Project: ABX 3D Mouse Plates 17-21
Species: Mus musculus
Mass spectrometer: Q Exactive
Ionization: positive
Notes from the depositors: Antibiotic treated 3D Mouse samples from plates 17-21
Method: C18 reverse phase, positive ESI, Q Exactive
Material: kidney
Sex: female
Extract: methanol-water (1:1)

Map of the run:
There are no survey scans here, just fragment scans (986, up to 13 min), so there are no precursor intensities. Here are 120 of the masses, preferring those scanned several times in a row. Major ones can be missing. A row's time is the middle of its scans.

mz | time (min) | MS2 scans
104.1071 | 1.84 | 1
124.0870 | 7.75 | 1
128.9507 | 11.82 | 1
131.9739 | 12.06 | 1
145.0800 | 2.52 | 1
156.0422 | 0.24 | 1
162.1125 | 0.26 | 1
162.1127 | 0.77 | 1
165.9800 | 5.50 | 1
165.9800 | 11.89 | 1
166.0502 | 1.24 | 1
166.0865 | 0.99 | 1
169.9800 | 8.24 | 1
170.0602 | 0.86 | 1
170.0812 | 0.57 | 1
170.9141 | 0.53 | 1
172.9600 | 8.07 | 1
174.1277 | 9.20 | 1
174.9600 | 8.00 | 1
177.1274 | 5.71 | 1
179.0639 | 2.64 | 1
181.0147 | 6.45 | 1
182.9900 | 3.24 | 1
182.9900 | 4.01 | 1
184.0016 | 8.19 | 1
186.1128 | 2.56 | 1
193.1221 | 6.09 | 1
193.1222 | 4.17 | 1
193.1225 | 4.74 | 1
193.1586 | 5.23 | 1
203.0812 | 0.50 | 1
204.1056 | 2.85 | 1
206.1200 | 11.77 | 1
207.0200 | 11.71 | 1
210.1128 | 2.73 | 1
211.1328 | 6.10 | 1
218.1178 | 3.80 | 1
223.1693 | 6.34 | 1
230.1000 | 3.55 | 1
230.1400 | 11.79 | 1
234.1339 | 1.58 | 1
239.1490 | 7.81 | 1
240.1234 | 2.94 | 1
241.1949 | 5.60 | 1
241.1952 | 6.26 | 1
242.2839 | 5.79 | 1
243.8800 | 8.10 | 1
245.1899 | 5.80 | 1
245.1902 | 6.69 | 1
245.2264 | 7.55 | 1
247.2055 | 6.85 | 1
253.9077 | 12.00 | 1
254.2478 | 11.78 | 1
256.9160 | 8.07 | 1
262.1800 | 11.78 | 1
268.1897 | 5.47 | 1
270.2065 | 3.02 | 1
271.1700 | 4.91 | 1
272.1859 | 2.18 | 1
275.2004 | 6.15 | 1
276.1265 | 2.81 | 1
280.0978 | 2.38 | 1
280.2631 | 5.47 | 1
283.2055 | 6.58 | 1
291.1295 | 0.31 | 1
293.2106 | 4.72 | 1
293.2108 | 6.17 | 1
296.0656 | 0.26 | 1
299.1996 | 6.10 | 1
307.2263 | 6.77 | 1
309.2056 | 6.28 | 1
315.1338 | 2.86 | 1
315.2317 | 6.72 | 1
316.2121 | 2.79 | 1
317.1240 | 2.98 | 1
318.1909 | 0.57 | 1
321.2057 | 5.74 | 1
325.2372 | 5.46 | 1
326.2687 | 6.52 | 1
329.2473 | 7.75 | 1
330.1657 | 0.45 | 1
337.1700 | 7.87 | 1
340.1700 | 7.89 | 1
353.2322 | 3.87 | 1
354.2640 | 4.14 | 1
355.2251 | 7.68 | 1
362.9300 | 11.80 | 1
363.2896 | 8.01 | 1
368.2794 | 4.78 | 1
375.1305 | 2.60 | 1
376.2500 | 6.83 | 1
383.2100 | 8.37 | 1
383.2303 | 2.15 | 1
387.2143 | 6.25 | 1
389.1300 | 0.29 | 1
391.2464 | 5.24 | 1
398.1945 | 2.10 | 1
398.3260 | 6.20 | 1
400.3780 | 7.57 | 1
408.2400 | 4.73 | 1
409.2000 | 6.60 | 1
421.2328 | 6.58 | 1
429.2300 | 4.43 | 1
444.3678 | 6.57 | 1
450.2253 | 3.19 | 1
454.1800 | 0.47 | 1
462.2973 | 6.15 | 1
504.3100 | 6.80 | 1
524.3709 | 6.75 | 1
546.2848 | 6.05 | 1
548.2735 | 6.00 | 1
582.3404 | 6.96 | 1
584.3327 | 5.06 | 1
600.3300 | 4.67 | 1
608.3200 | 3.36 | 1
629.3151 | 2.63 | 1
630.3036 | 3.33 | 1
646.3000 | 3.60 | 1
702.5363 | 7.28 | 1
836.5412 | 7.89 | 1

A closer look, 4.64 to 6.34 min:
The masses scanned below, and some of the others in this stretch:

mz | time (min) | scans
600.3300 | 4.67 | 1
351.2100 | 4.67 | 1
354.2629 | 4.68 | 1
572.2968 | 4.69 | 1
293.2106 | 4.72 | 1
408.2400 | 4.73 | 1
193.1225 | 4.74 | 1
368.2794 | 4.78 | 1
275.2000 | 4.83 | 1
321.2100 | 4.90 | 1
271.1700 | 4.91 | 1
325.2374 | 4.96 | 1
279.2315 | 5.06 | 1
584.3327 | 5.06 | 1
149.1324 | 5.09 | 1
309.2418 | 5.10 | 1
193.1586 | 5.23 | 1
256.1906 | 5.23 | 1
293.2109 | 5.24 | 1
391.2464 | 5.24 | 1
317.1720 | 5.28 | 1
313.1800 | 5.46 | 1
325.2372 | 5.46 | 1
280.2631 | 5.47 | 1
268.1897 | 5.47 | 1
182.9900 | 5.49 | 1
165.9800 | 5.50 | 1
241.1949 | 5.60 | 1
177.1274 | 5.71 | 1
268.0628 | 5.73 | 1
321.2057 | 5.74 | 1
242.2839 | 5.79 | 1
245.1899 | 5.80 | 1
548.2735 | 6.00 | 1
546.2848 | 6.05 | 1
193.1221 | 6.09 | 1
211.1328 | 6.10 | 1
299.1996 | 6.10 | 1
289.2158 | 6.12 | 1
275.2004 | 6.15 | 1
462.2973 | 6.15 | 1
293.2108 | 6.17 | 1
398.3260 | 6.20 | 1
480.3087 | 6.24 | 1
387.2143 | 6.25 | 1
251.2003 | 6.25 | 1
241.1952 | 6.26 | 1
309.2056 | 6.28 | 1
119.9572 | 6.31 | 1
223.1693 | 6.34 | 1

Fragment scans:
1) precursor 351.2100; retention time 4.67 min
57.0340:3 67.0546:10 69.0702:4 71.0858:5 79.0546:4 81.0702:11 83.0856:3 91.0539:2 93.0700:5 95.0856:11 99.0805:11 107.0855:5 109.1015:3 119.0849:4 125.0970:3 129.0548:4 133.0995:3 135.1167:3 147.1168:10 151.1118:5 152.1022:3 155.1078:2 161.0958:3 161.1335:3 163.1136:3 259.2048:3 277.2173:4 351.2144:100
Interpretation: Low-mass fragments fit 151.1118 C10H15O+, 147.1168 C11H15+, 135.1167 C10H15+, 129.0548 C6H9O3+, 119.0849 C9H11+, 109.1015 C8H13+, 107.0855 C8H11+, 99.0805 C6H11O+, 95.0856 C7H11+, 93.0700 C7H9+, 91.0539 C7H7+, 83.0856 C6H11+, 81.0702 C6H9+, 79.0546 C6H7+, 71.0858 C5H11+, 69.0702 C5H9+, 67.0546 C5H7+, 57.0340 C3H5O+. Commonly read as 91.0539 (benzyl or tropylium), though other structures fit.

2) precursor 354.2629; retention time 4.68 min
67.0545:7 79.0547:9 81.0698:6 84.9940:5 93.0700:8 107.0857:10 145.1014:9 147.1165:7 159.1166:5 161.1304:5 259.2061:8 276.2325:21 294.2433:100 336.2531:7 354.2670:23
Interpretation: The ion is C20H36NO4+.
Annotated peaks: m/z 67.0545 C5H7+ | m/z 79.0547 C6H7+ | m/z 81.0698 C6H9+ | m/z 93.0700 C7H9+ | m/z 107.0857 C8H11+ | m/z 145.1014 C11H13+ | m/z 147.1165 C11H15+ | m/z 159.1166 C12H15+ | m/z 259.2061 C18H27O+ | m/z 276.2325 C18H30NO+ (loss of C2H6O3) | m/z 294.2433 C18H32NO2+ (loss of C2H4O2) | m/z 336.2531 C20H34NO3+ (loss of H2O) | m/z 354.2670 C20H36NO4+ (precursor)

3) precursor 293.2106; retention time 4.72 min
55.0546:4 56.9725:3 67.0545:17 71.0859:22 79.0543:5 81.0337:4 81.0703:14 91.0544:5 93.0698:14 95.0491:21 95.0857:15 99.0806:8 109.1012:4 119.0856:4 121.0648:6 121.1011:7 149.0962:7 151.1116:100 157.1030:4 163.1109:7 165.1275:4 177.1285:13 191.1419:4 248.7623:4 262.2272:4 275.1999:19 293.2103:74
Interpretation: The ion is C18H29O3+.
Annotated peaks: m/z 67.0545 C5H7+ | m/z 71.0859 C5H11+ | m/z 79.0543 C6H7+ | m/z 81.0703 C6H9+ | m/z 91.0544 C7H7+ | m/z 93.0698 C7H9+ | m/z 95.0491 C6H7O+ (loss of C12H22O2) | m/z 95.0857 C7H11+ (loss of C11H18O3) | m/z 99.0806 C6H11O+ (loss of C12H18O2) | m/z 109.1012 C8H13+ (loss of C10H16O3) | m/z 119.0856 C9H11+ (loss of C9H18O3) | m/z 121.0648 C8H9O+ (loss of C10H20O2) | m/z 121.1011 C9H13+ (loss of C9H16O3) | m/z 149.0962 C10H13O+ (loss of C8H16O2) | m/z 151.1116 C10H15O+ (loss of C8H14O2) | m/z 163.1109 C11H15O+ (loss of C7H14O2) | m/z 165.1275 C11H17O+ (loss of C7H12O2) | m/z 275.1999 C18H27O2+ (loss of H2O) | m/z 293.2103 C18H29O3+ (precursor)

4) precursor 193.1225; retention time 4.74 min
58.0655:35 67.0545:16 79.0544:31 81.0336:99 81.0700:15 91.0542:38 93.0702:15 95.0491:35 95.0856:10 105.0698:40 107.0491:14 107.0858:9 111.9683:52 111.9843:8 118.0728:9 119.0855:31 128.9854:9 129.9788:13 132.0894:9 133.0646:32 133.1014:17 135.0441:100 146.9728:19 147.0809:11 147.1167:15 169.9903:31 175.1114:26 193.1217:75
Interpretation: The ion is C12H17O2+.
Annotated peaks: m/z 67.0545 C5H7+ (loss of C7H10O2) | m/z 79.0544 C6H7+ (loss of C6H10O2) | m/z 81.0336 C5H5O+ (loss of C7H12O) | m/z 81.0700 C6H9+ (loss of C6H8O2) | m/z 91.0542 C7H7+ (loss of C5H10O2) | m/z 93.0702 C7H9+ (loss of C5H8O2) | m/z 95.0491 C6H7O+ (loss of C6H10O) | m/z 95.0856 C7H11+ (loss of C5H6O2) | m/z 105.0698 C8H9+ (loss of C4H8O2) | m/z 107.0491 C7H7O+ (loss of C5H10O) | m/z 107.0858 C8H11+ (loss of C4H6O2) | m/z 119.0855 C9H11+ (loss of C3H6O2) | m/z 133.0646 C9H9O+ (loss of C3H8O) | m/z 133.1014 C10H13+ (loss of C2H4O2) | m/z 135.0441 C8H7O2+ (loss of C4H10) | m/z 147.0809 C10H11O+ (loss of C2H6O) | m/z 147.1167 C11H15+ (loss of CH2O2) | m/z 175.1114 C12H15O+ (loss of H2O) | m/z 193.1217 C12H17O2+ (precursor)

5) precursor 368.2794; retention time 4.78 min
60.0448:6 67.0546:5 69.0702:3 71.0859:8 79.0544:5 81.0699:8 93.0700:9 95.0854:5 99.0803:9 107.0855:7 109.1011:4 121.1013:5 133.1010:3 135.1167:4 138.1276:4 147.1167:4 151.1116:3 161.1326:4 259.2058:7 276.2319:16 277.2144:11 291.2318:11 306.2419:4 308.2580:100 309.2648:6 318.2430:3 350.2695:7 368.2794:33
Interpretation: The ion is C21H38NO4+.
Annotated peaks: m/z 60.0448 C2H6NO+ | m/z 67.0546 C5H7+ | m/z 71.0859 C5H11+ | m/z 79.0544 C6H7+ | m/z 81.0699 C6H9+ | m/z 93.0700 C7H9+ | m/z 95.0854 C7H11+ | m/z 99.0803 C6H11O+ | m/z 107.0855 C8H11+ | m/z 121.1013 C9H13+ | m/z 135.1167 C10H15+ | m/z 147.1167 C11H15+ | m/z 259.2058 C18H27O+ | m/z 276.2319 C18H30NO+ (loss of C3H8O3) | m/z 291.2318 C19H31O2+ (loss of C2H7NO2) | m/z 308.2580 C19H34NO2+ (loss of C2H4O2) | m/z 350.2695 C21H36NO3+ (loss of H2O) | m/z 368.2794 C21H38NO4+ (precursor)

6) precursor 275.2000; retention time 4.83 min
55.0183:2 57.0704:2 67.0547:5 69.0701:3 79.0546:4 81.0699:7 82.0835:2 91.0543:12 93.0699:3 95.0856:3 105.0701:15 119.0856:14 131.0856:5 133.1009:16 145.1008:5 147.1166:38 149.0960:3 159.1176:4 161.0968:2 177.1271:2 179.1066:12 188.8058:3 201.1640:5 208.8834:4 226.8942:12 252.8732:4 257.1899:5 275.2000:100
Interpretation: The ion is C18H27O2+. Likely class: Fatty Acyls.
Annotated peaks: m/z 55.0183 C3H3O+ | m/z 57.0704 C4H9+ | m/z 67.0547 C5H7+ | m/z 69.0701 C5H9+ | m/z 79.0546 C6H7+ (loss of C12H20O2) | m/z 81.0699 C6H9+ (loss of C12H18O2) | m/z 91.0543 C7H7+ (loss of C11H20O2) | m/z 93.0699 C7H9+ (loss of C11H18O2) | m/z 95.0856 C7H11+ (loss of C11H16O2) | m/z 105.0701 C8H9+ (loss of C10H18O2) | m/z 119.0856 C9H11+ (loss of C9H16O2) | m/z 131.0856 C10H11+ (loss of C8H16O2) | m/z 133.1009 C10H13+ (loss of C8H14O2) | m/z 145.1008 C11H13+ (loss of C7H14O2) | m/z 147.1166 C11H15+ (loss of C7H12O2) | m/z 149.0960 C10H13O+ (loss of C8H14O) | m/z 159.1176 C12H15+ (loss of C6H12O2) | m/z 161.0968 C11H13O+ (loss of C7H14O) | m/z 177.1271 C12H17O+ (loss of C6H10O) | m/z 179.1066 C11H15O2+ (loss of C7H12) | m/z 201.1640 C15H21+ (loss of C3H6O2) | m/z 257.1899 C18H25O+ (loss of H2O) | m/z 275.2000 C18H27O2+ (precursor)

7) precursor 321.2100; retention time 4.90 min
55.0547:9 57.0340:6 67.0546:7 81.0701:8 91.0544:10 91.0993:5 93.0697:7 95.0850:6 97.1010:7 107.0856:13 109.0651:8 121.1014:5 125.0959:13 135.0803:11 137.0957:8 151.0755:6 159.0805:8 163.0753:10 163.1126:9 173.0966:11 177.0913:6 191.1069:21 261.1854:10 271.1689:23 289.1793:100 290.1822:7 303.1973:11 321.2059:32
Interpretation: Low-mass fragments fit 121.1014 C9H13+, 109.0651 C7H9O+, 107.0856 C8H11+, 97.1010 C7H13+, 95.0850 C7H11+, 93.0697 C7H9+, 91.0544 C7H7+, 81.0701 C6H9+, 67.0546 C5H7+, 57.0340 C3H5O+, 55.0547 C4H7+.

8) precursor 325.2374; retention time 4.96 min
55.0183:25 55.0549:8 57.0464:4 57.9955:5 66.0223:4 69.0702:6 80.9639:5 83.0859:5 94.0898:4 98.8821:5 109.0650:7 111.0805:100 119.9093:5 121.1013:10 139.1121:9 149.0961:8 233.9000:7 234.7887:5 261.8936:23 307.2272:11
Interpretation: Tentative composition C19H33O4+.
Annotated peaks: m/z 55.0183 C3H3O+ | m/z 55.0549 C4H7+ | m/z 69.0702 C5H9+ | m/z 83.0859 C6H11+ | m/z 109.0650 C7H9O+ | m/z 111.0805 C7H11O+ | m/z 121.1013 C9H13+ | m/z 139.1121 C9H15O+ (loss of C10H18O3) | m/z 149.0961 C10H13O+ (loss of C9H20O3) | m/z 307.2272 C19H31O3+ (loss of H2O)

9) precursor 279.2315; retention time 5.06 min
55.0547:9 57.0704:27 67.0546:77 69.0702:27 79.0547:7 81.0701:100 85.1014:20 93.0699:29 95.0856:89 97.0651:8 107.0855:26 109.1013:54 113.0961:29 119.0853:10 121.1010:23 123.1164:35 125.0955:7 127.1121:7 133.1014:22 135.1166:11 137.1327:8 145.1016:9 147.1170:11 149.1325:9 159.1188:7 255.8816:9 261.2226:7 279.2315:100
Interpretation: The ion is C18H31O2+.
Annotated peaks: m/z 55.0547 C4H7+ | m/z 57.0704 C4H9+ | m/z 67.0546 C5H7+ | m/z 69.0702 C5H9+ | m/z 79.0547 C6H7+ | m/z 81.0701 C6H9+ (loss of C12H22O2) | m/z 85.1014 C6H13+ (loss of C12H18O2) | m/z 93.0699 C7H9+ (loss of C11H22O2) | m/z 95.0856 C7H11+ (loss of C11H20O2) | m/z 97.0651 C6H9O+ (loss of C12H22O) | m/z 107.0855 C8H11+ (loss of C10H20O2) | m/z 109.1013 C8H13+ (loss of C10H18O2) | m/z 113.0961 C7H13O+ (loss of C11H18O) | m/z 119.0853 C9H11+ (loss of C9H20O2) | m/z 121.1010 C9H13+ (loss of C9H18O2) | m/z 123.1164 C9H15+ (loss of C9H16O2) | m/z 125.0955 C8H13O+ (loss of C10H18O) | m/z 127.1121 C8H15O+ (loss of C10H16O) | m/z 133.1014 C10H13+ (loss of C8H18O2) | m/z 135.1166 C10H15+ (loss of C8H16O2) | m/z 137.1327 C10H17+ (loss of C8H14O2) | m/z 145.1016 C11H13+ | m/z 147.1170 C11H15+ (loss of C7H16O2) | m/z 149.1325 C11H17+ (loss of C7H14O2) | m/z 279.2315 C18H31O2+ (precursor)

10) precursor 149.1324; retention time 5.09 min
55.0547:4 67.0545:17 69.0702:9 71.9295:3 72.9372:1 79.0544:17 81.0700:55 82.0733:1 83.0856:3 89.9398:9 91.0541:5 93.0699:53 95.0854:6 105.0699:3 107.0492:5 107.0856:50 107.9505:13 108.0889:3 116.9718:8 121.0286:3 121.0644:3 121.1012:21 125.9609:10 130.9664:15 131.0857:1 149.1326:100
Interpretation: The ion is C11H17+.
Annotated peaks: m/z 55.0547 C4H7+ (loss of C7H10) | m/z 67.0545 C5H7+ (loss of C6H10) | m/z 69.0702 C5H9+ (loss of C6H8) | m/z 79.0544 C6H7+ (loss of C5H10) | m/z 81.0700 C6H9+ (loss of C5H8) | m/z 83.0856 C6H11+ (loss of C5H6) | m/z 91.0541 C7H7+ (loss of C4H10) | m/z 93.0699 C7H9+ (loss of C4H8) | m/z 95.0854 C7H11+ (loss of C4H6) | m/z 105.0699 C8H9+ (loss of C3H8) | m/z 107.0856 C8H11+ (loss of C3H6) | m/z 121.1012 C9H13+ (loss of C2H4) | m/z 149.1326 C11H17+ (precursor)

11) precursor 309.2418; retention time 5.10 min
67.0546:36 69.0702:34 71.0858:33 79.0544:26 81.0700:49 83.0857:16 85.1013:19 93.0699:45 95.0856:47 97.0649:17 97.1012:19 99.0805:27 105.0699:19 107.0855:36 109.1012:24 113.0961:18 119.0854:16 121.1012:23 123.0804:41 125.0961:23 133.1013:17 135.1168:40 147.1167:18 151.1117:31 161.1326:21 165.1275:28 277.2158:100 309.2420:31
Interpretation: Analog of FA 18:3;O; mass difference +14.0157, +CH2. (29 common, 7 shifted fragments) So [M+H]+ of C19H32O3. Most simply one more CH2 (methylated form or homolog), position undetermined. The scaffold is a hypothesis.
Annotated peaks: m/z 67.0546 C5H7+ | m/z 69.0702 C5H9+ | m/z 71.0858 C5H11+ | m/z 79.0544 C6H7+ | m/z 81.0700 C6H9+ | m/z 83.0857 C6H11+ | m/z 85.1013 C6H13+ | m/z 93.0699 C7H9+ | m/z 95.0856 C7H11+ | m/z 97.0649 C6H9O+ | m/z 97.1012 C7H13+ | m/z 99.0805 C6H11O+ | m/z 105.0699 C8H9+ | m/z 107.0855 C8H11+ | m/z 109.1012 C8H13+ | m/z 113.0961 C7H13O+ (loss of C12H20O2) | m/z 119.0854 C9H11+ (loss of C10H22O3) | m/z 121.1012 C9H13+ (loss of C10H20O3) | m/z 123.0804 C8H11O+ (loss of C11H22O2) | m/z 125.0961 C8H13O+ (loss of C11H20O2) | m/z 133.1013 C10H13+ (loss of C9H20O3) | m/z 135.1168 C10H15+ (loss of C9H18O3) | m/z 147.1167 C11H15+ (loss of C8H18O3) | m/z 151.1117 C10H15O+ (loss of C9H18O2) | m/z 161.1326 C12H17+ (loss of C7H16O3) | m/z 165.1275 C11H17O+ (loss of C8H16O2) | m/z 277.2158 C18H29O2+ (loss of CH4O) | m/z 309.2420 C19H33O3+ (precursor)

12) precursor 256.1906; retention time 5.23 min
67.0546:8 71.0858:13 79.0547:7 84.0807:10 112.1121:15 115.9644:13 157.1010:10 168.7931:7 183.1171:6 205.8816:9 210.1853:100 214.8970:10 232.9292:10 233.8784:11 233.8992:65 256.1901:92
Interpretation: C14H26NO3+; most likely C14H25NO3 as [M+H]+. No structure assigned.
Annotated peaks: m/z 67.0546 C5H7+ (loss of C9H19NO3) | m/z 71.0858 C5H11+ (loss of C9H15NO3) | m/z 79.0547 C6H7+ (loss of C8H19NO3) | m/z 84.0807 C5H10N+ (loss of C9H16O3) | m/z 112.1121 C7H14N+ (loss of C7H12O3) | m/z 157.1010 C12H13+ | m/z 210.1853 C13H24NO+ (loss of CH2O2) | m/z 256.1901 C14H26NO3+ (precursor)

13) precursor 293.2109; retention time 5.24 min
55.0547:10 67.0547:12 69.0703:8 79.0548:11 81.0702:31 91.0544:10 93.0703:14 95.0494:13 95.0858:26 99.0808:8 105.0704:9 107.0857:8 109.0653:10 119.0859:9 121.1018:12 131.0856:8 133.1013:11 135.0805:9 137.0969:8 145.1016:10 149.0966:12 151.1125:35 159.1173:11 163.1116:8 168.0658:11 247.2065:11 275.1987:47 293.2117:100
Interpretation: The ion is C18H29O3+.
Annotated peaks: m/z 55.0547 C4H7+ | m/z 67.0547 C5H7+ | m/z 69.0703 C5H9+ | m/z 79.0548 C6H7+ | m/z 81.0702 C6H9+ | m/z 91.0544 C7H7+ | m/z 93.0703 C7H9+ | m/z 95.0494 C6H7O+ (loss of C12H22O2) | m/z 95.0858 C7H11+ (loss of C11H18O3) | m/z 99.0808 C6H11O+ (loss of C12H18O2) | m/z 105.0704 C8H9+ (loss of C10H20O3) | m/z 107.0857 C8H11+ (loss of C10H18O3) | m/z 109.0653 C7H9O+ (loss of C11H20O2) | m/z 119.0859 C9H11+ (loss of C9H18O3) | m/z 121.1018 C9H13+ (loss of C9H16O3) | m/z 131.0856 C10H11+ (loss of C8H18O3) | m/z 133.1013 C10H13+ (loss of C8H16O3) | m/z 135.0805 C9H11O+ (loss of C9H18O2) | m/z 137.0969 C9H13O+ (loss of C9H16O2) | m/z 145.1016 C11H13+ (loss of C7H16O3) | m/z 149.0966 C10H13O+ (loss of C8H16O2) | m/z 151.1125 C10H15O+ (loss of C8H14O2) | m/z 159.1173 C12H15+ (loss of C6H14O3) | m/z 163.1116 C11H15O+ (loss of C7H14O2) | m/z 247.2065 C17H27O+ (loss of CH2O2) | m/z 293.2117 C18H29O3+ (precursor)

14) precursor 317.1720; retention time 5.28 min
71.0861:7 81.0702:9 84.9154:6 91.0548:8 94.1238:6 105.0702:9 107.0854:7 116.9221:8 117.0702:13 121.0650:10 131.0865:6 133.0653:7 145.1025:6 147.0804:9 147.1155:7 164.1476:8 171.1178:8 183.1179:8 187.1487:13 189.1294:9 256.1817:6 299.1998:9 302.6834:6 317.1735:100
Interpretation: Tentative composition C17H26NaO4+.
Annotated peaks: m/z 71.0861 C5H11+ | m/z 81.0702 C6H9+ | m/z 91.0548 C7H7+ | m/z 105.0702 C8H9+ | m/z 107.0854 C8H11+ | m/z 117.0702 C9H9+ | m/z 121.0650 C8H9O+ (loss of C9H17NaO3) | m/z 133.0653 C9H9O+ (loss of C8H17NaO3) | m/z 147.0804 C10H11O+ (loss of C7H15NaO3) | m/z 171.1178 C13H15+ | m/z 187.1487 C14H19+ (loss of C3H7NaO4) | m/z 317.1735 C17H26NaO4+ (precursor)

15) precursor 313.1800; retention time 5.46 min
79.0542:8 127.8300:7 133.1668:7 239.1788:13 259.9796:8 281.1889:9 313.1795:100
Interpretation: The ion is C20H25O3+.

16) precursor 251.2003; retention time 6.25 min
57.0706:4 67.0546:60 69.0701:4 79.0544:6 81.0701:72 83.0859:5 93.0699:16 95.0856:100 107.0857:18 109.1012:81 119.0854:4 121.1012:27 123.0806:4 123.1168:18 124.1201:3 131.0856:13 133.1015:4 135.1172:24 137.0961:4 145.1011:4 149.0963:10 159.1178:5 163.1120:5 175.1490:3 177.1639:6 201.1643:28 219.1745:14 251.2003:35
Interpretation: A weak lead: FA 15:3 methyl ester, C16H26O2, [M+H]+.
Annotated peaks: m/z 67.0546 C5H7+ (loss of C11H20O2) | m/z 69.0701 C5H9+ (loss of C11H18O2) | m/z 79.0544 C6H7+ (loss of C10H20O2) | m/z 81.0701 C6H9+ (loss of C10H18O2) | m/z 83.0859 C6H11+ (loss of C10H16O2) | m/z 93.0699 C7H9+ (loss of C9H18O2) | m/z 95.0856 C7H11+ (loss of C9H16O2) | m/z 107.0857 C8H11+ (loss of C8H16O2) | m/z 109.1012 C8H13+ (loss of C8H14O2) | m/z 119.0854 C9H11+ (loss of C7H16O2) | m/z 121.1012 C9H13+ (loss of C7H14O2) | m/z 123.0806 C8H11O+ (loss of C8H16O) | m/z 123.1168 C9H15+ (loss of C7H12O2) | m/z 131.0856 C10H11+ | m/z 135.1172 C10H15+ (loss of C6H12O2) | m/z 137.0961 C9H13O+ (loss of C7H14O) | m/z 149.0963 C10H13O+ (loss of C6H14O) | m/z 163.1120 C11H15O+ (loss of C5H12O) | m/z 177.1639 C13H21+ (loss of C3H6O2) | m/z 201.1643 C15H21+ | m/z 219.1745 C15H23O+ (loss of CH4O) | m/z 251.2003 C16H27O2+ (precursor)

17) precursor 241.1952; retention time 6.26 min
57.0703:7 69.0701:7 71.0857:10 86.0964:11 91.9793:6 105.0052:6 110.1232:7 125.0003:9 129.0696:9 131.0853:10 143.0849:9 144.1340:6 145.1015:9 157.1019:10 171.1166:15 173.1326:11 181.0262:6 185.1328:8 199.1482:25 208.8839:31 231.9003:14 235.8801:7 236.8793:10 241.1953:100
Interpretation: Neutral losses: C3H6 to 199.1482, C4H8 to 185.1328, C5H8 to 173.1326. Low-mass fragments fit 173.1326 C13H17+, 171.1166 C13H15+, 145.1015 C11H13+, 131.0853 C10H11+, 129.0696 C10H9+, 71.0857 C5H11+, 69.0701 C5H9+, 57.0703 C4H9+.

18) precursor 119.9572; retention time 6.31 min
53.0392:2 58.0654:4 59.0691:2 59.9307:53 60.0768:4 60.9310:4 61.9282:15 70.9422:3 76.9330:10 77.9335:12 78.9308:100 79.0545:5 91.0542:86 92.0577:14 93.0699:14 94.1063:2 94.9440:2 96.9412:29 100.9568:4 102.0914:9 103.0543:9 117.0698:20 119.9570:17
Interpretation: Likely inorganic or metal-containing ion.

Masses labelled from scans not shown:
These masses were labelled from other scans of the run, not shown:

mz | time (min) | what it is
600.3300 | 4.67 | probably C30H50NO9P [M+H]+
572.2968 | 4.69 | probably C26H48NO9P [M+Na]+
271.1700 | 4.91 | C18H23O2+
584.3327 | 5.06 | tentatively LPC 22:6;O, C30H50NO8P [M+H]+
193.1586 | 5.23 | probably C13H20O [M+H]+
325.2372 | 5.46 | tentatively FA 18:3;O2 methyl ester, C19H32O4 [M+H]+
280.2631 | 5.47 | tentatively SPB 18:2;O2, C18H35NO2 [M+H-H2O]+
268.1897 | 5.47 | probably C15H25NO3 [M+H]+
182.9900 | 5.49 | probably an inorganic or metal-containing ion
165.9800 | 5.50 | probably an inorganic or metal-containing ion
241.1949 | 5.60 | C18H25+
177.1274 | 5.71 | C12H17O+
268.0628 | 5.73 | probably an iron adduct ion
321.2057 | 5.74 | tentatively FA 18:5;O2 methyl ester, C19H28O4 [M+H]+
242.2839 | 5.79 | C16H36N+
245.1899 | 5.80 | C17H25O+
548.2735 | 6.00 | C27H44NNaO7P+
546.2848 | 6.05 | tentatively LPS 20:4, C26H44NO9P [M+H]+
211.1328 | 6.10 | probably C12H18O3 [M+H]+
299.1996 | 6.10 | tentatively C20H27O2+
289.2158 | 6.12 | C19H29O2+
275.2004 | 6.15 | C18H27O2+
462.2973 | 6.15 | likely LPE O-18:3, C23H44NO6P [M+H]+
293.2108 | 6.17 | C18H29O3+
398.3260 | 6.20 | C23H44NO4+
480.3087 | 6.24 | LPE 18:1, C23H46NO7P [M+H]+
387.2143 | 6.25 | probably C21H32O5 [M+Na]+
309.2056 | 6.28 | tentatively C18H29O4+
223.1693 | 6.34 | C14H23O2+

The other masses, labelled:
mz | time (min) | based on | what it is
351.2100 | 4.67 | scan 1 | unassigned
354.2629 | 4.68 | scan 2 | C20H36NO4+
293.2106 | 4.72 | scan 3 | C18H29O3+
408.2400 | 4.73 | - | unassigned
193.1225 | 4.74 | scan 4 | C12H17O2+
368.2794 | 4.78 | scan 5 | C21H38NO4+
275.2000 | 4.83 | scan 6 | C18H27O2+
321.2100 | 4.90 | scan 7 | unassigned
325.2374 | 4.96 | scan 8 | tentatively C19H33O4+
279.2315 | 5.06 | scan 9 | C18H31O2+
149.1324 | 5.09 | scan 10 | C11H17+
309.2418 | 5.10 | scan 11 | probably C19H32O3 [M+H]+
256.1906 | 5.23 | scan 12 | probably C14H25NO3 [M+H]+
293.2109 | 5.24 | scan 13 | C18H29O3+
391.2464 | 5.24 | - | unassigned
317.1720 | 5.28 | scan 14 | tentatively C17H26NaO4+
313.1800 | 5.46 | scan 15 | probably C20H25O3+
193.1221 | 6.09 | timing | probably [M+H-H2O]+ of the molecule that gives 211.1328 (C12H18O3)
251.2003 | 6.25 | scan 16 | tentatively FA 15:3 methyl ester, C16H26O2 [M+H]+
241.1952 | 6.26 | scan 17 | unassigned
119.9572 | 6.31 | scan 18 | probably an inorganic or metal-containing ion

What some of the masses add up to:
- At 6.10 min, 2 masses probably come from one molecule, C12H18O3: 211.1328 [M+H]+ and 193.1221 [M+H-H2O]+.